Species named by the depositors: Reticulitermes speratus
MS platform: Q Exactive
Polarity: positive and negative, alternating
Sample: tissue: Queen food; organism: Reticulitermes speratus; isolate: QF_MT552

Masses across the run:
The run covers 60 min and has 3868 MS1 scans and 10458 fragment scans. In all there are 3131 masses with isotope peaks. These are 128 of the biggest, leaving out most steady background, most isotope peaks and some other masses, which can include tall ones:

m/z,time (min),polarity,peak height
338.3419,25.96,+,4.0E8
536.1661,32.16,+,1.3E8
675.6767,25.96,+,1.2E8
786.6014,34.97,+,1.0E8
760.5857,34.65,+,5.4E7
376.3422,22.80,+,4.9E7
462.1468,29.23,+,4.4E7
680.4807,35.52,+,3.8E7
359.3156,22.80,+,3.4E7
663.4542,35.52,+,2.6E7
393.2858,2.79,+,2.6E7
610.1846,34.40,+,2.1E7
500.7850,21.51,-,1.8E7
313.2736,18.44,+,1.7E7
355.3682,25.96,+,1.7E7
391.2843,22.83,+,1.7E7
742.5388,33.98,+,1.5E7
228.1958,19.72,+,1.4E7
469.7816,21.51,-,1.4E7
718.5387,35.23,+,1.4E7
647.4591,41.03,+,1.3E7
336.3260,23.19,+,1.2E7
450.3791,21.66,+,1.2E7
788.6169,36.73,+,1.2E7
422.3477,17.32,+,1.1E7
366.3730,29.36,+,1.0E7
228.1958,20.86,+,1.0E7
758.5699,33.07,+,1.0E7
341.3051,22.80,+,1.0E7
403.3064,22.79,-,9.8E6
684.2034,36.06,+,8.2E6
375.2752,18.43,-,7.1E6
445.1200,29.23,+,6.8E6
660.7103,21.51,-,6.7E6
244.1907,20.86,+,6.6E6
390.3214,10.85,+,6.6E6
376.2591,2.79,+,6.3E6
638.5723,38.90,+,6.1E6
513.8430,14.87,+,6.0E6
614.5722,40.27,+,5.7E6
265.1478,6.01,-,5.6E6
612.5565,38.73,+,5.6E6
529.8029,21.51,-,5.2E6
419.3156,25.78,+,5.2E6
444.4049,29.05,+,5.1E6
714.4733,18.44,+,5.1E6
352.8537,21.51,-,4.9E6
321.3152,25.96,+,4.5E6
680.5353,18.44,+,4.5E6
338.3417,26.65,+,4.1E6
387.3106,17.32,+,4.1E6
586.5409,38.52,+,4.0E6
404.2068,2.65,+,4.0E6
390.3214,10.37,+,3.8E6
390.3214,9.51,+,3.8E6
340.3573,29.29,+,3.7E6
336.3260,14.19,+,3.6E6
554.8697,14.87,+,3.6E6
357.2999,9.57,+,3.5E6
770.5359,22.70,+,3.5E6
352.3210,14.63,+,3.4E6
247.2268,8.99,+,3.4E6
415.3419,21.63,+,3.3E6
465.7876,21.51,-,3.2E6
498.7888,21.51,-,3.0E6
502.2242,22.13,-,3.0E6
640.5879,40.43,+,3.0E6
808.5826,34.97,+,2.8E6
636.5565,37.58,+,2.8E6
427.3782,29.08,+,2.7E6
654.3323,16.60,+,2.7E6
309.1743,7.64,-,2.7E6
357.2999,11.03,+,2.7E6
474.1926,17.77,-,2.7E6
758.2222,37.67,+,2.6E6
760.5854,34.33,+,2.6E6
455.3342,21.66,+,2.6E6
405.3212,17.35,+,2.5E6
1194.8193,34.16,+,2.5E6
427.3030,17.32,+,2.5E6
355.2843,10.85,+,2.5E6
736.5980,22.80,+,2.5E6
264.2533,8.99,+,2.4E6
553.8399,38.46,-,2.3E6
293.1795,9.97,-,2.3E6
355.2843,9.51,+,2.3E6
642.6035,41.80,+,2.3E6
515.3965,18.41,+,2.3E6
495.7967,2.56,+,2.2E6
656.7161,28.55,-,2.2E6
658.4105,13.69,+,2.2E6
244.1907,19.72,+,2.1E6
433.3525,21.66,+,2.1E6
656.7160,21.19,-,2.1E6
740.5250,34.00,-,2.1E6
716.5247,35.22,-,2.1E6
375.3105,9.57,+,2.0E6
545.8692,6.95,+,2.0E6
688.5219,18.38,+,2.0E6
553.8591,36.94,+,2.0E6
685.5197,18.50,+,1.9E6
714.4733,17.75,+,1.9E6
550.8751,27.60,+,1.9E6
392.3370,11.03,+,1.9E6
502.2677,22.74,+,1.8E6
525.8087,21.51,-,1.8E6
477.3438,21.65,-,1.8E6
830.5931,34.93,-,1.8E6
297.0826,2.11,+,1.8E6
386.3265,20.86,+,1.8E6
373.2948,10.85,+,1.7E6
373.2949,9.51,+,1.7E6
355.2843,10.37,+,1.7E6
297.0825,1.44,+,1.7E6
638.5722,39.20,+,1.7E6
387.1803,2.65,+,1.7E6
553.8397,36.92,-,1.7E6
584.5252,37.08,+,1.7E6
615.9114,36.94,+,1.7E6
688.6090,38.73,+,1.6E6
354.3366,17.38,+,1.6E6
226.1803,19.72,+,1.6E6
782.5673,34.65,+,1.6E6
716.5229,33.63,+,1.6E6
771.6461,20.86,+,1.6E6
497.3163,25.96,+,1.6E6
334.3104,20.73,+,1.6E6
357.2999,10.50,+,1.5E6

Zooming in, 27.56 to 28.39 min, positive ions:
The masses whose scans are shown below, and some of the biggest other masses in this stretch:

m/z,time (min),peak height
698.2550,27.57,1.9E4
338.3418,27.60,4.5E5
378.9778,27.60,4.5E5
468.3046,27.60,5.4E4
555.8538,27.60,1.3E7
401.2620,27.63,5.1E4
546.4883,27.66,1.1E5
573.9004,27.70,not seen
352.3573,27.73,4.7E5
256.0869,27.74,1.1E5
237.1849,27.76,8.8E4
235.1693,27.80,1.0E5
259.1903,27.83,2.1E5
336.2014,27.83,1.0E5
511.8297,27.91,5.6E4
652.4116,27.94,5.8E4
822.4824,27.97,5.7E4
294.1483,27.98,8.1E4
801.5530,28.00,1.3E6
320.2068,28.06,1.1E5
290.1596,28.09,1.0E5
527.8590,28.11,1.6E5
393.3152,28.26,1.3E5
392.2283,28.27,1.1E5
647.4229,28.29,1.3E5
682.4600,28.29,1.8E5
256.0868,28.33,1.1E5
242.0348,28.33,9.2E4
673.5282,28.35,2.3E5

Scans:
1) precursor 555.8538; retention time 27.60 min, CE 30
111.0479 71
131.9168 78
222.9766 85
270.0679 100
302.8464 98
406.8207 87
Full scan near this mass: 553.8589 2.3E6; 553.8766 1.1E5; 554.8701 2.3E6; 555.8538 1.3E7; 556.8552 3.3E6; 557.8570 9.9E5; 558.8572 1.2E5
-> Likely inorganic or metal-containing ion.

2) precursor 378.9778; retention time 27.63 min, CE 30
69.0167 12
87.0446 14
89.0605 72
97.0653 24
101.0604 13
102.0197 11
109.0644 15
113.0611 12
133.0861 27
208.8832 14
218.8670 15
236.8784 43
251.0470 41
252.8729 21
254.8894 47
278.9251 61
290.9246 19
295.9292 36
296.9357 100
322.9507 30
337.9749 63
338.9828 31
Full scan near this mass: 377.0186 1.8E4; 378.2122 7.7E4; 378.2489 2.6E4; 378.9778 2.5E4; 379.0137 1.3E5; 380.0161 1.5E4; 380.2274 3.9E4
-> Likely inorganic or metal-containing ion. The spectrum may be mixed.

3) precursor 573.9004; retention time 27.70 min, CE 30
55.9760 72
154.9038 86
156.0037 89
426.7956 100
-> Likely inorganic or metal-containing ion.

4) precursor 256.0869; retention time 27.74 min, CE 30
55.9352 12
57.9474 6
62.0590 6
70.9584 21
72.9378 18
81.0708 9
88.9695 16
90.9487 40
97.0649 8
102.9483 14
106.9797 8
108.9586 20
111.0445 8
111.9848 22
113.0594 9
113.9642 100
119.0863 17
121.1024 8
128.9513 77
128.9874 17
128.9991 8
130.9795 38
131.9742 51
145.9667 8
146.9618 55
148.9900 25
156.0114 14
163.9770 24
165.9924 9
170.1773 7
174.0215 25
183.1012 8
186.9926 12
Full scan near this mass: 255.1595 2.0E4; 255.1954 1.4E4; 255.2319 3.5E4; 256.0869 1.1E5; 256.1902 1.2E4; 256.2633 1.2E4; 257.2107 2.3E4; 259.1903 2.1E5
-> Probably not a sample metabolite as such: iron adduct ion, FeC10H20N2O2+.

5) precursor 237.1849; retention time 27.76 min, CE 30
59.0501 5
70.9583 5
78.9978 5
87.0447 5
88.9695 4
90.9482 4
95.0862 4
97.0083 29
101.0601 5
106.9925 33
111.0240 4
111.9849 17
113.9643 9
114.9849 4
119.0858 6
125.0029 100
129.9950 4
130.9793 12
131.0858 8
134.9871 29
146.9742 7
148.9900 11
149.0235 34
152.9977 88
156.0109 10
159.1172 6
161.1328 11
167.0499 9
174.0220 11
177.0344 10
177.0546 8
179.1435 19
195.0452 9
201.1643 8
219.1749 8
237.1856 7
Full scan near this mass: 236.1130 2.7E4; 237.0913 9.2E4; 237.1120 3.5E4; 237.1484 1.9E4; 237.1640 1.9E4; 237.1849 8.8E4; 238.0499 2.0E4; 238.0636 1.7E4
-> Ion formula probably C15H25O2+. This spectrum alone may not be enough to confirm it. Some main peaks are unassigned, so the spectrum may be mixed. The spectrum may be mixed.

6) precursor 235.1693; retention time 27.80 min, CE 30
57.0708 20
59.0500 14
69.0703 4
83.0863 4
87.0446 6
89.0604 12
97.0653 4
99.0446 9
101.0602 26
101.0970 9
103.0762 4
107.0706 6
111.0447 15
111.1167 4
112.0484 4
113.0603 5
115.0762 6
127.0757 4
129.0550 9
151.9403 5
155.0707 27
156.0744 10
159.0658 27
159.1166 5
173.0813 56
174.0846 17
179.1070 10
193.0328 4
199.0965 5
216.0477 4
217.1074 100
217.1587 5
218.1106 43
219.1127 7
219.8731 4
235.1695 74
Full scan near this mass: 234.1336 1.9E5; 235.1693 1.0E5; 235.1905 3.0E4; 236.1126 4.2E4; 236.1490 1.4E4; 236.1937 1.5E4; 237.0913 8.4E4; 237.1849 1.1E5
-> Ion formula probably C15H23O2+. This spectrum alone may not be enough to confirm it. Some main peaks are unassigned, so the spectrum may be mixed.

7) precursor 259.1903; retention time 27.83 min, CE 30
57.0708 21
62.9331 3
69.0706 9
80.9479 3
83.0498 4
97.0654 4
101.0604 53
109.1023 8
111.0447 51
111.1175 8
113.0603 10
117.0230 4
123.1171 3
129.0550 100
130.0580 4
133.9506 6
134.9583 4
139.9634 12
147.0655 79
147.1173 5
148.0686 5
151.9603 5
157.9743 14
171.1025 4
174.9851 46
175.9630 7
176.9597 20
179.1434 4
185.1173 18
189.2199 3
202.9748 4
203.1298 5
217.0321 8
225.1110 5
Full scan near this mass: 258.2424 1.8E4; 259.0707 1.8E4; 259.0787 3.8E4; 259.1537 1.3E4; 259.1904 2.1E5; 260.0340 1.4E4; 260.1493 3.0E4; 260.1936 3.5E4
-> Ion C14H27O4+, likely [M+H]+ of C14H26O4; structure open. Likely class: Fatty Acyls.
Possible structures for C14H26O4 [M+H]+ (probability): Diisobutyl adipate, CC(C)COC(=O)CCCCC(=O)OCC(C)C (0.49); dibutyladipate, CCCCOC(=O)CCCCC(=O)OCCCC (0.13); other (0.38)
Peak formulas, by exact mass: 185.1173 = C10H17O3+ loss of C4H10O; 179.1434 = C12H19O+; 171.1025 = C9H15O3+ loss of C5H12O; 147.1173 = C11H15+; 147.0655 = C6H11O4+ loss of C8H16; 129.0550 = C6H9O3+ loss of C8H18O; 113.0603 = C6H9O2+ loss of C8H18O2; 111.1175 = C8H15+ loss of C6H12O4; 111.0447 = C6H7O2+; 109.1023 = C8H13+ loss of C6H14O4; 101.0604 = C5H9O2+ loss of C9H18O2; 83.0498 = C5H7O+ loss of C9H20O3; 69.0706 = C5H9+ loss of C9H18O4; 57.0708 = C4H9+

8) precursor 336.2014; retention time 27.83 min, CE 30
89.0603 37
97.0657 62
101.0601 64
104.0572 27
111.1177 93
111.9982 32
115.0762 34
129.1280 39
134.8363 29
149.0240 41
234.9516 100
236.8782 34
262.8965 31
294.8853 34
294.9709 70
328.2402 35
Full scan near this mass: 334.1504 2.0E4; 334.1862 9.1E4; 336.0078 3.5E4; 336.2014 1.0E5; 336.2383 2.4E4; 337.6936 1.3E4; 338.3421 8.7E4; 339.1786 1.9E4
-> Ion formula probably C15H30NO7+. This spectrum alone may not be enough to confirm it. Some main peaks are unassigned, so the spectrum may be mixed.

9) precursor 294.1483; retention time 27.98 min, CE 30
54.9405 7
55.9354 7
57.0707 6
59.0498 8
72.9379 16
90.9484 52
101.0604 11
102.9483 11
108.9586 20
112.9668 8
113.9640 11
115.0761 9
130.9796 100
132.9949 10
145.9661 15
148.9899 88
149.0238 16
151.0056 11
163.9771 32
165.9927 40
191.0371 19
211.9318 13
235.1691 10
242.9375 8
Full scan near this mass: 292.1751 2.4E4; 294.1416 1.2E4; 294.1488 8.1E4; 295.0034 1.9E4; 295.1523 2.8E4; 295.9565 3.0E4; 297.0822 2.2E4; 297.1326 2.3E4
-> Probably not a sample metabolite as such: iron adduct ion, FeC12H30O4+.

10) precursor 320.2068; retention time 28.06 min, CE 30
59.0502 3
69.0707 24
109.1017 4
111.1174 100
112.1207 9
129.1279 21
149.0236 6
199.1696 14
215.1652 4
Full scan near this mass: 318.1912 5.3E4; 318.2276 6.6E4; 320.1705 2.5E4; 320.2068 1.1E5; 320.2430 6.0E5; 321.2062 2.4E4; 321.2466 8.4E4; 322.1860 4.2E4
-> Ion C15H30NO6+, likely [M+NH4]+ of C15H26O6; structure open. The spectrum may be mixed.
Peak formulas, by exact mass: 199.1696 = C12H23O2+ loss of C3H7NO4; 149.0236 = C8H5O3+; 129.1279 = C8H17O+ loss of C7H13NO5; 111.1174 = C8H15+; 69.0707 = C5H9+

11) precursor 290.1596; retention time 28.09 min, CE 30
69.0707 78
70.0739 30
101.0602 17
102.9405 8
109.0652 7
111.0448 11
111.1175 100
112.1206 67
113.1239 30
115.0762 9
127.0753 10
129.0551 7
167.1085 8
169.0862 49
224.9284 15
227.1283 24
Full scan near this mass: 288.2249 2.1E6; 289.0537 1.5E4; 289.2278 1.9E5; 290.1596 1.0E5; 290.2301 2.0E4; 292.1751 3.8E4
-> Ion formula probably C13H24NO6+.
Peak formulas, by exact mass: 227.1283 = C12H19O4+ loss of CH5NO2; 169.0862 = C9H13O3+ loss of C4H11NO3; 129.0551 = C6H9O3+ loss of C7H15NO3; 127.0753 = C7H11O2+ loss of C6H13NO4; 115.0762 = C6H11O2+ loss of C7H13NO4; 111.1175 = C8H15+ loss of C5H9NO6; 111.0448 = C6H7O2+ loss of C7H17NO4; 109.0652 = C7H9O+ loss of C6H15NO5; 101.0602 = C5H9O2+ loss of C8H15NO4; 69.0707 = C5H9+

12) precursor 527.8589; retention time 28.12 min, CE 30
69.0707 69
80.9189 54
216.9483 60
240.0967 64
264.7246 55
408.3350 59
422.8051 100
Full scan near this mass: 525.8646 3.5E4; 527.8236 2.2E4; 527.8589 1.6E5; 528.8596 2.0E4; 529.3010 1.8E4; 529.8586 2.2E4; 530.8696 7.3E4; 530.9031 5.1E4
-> Likely inorganic or metal-containing ion. A better scan would help confirm this.

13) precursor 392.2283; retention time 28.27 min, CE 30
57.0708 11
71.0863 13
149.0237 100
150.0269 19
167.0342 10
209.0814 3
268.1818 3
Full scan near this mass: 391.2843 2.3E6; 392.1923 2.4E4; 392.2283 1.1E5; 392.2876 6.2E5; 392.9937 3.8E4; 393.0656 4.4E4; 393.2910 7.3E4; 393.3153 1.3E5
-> Ion formula probably C18H34NO8+. This spectrum alone may not be enough to confirm it. The spectrum may be mixed.
Peak formulas, by exact mass: 167.0342 = C8H7O4+; 149.0237 = C8H5O3+; 71.0863 = C5H11+; 57.0708 = C4H9+

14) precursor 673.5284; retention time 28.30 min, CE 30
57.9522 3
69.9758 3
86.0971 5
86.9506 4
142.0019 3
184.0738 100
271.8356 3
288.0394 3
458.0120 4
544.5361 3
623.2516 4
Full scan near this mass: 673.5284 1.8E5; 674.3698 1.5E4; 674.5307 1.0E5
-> Fragments are those of a sphingomyelin. Mass fits SM 32:2;O2, C37H73N2O6P, as [M+H]+. Only the total of carbons and double bonds is known.
Peak formulas, by exact mass: 184.0738 = C5H15NO4P+; 86.0971 = C5H12N+

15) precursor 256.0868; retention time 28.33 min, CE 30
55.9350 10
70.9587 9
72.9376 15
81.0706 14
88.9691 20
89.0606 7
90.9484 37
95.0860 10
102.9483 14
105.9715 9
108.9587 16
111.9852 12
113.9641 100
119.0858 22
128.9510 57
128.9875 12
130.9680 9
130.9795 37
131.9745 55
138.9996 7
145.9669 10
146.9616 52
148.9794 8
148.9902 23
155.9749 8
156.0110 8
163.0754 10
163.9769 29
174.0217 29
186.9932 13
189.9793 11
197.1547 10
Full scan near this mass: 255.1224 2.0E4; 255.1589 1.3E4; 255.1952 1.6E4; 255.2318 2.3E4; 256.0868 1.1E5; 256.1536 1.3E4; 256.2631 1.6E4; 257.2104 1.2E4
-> Probably not a sample metabolite as such: iron adduct ion, FeC10H20N2O2+.

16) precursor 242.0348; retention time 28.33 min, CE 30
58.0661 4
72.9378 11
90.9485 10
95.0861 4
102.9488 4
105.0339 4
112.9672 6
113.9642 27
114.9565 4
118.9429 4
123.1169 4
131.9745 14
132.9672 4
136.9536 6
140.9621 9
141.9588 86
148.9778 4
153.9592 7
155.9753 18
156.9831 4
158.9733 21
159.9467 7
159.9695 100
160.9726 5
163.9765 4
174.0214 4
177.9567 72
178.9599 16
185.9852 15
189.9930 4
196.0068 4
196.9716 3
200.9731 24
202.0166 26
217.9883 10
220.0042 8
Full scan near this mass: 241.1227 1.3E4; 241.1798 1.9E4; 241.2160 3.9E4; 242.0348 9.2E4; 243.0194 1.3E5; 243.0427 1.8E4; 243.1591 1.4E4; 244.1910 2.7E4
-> Likely inorganic or metal-containing ion.

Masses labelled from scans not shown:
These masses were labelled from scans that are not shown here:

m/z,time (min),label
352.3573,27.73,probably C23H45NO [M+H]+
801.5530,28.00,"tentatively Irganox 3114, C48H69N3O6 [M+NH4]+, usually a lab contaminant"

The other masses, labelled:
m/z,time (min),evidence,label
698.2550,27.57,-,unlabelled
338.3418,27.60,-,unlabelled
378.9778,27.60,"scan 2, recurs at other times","probably an inorganic or metal-containing ion (perhaps background, or a peak's tail)"
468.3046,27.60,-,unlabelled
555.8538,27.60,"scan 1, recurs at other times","probably an inorganic or metal-containing ion (perhaps background, or a peak's tail)"
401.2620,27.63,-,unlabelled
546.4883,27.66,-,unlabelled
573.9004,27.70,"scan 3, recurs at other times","probably an inorganic or metal-containing ion (not in the survey scan, so doubtful) (perhaps background, or a peak's tail)"
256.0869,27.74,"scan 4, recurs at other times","probably an iron adduct ion (perhaps background, or a peak's tail)"
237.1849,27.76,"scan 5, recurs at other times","tentatively C15H25O2+ (the spectrum may be mixed) (perhaps background, or a peak's tail)"
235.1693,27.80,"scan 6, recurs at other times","tentatively C15H23O2+ (the spectrum may be mixed) (perhaps background, or a peak's tail)"
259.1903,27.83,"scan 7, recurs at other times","probably C14H26O4 [M+H]+ (perhaps background, or a peak's tail)"
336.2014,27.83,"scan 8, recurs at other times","tentatively C15H30NO7+ (the spectrum may be mixed) (perhaps background, or a peak's tail)"
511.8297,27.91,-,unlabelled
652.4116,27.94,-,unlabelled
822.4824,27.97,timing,"probably [M+K]+ of the molecule that gives 801.5530 (tentatively Irganox 3114), usually a lab contaminant"
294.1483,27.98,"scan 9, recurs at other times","probably an iron adduct ion (perhaps background, or a peak's tail)"
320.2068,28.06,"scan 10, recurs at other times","probably C15H26O6 [M+NH4]+ (the spectrum may be mixed) (perhaps background, or a peak's tail)"
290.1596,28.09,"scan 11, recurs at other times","tentatively C13H24NO6+ (perhaps background, or a peak's tail)"
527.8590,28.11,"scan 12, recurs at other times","probably an inorganic or metal-containing ion (perhaps background, or a peak's tail)"
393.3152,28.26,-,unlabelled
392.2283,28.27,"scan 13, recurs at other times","tentatively C18H34NO8+ (the spectrum may be mixed) (perhaps background, or a peak's tail)"
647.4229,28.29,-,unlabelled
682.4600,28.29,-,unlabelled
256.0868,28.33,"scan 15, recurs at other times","probably an iron adduct ion (perhaps background, or a peak's tail)"
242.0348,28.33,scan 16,probably an inorganic or metal-containing ion
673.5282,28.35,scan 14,"SM 32:2;O2, C37H73N2O6P [M+H]+"

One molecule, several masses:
- At 28.00 min, 2 masses probably come from one molecule, tentatively Irganox 3114 (C48H69N3O6), usually a lab contaminant: 801.5530 [M+NH4]+ and 822.4824 [M+K]+.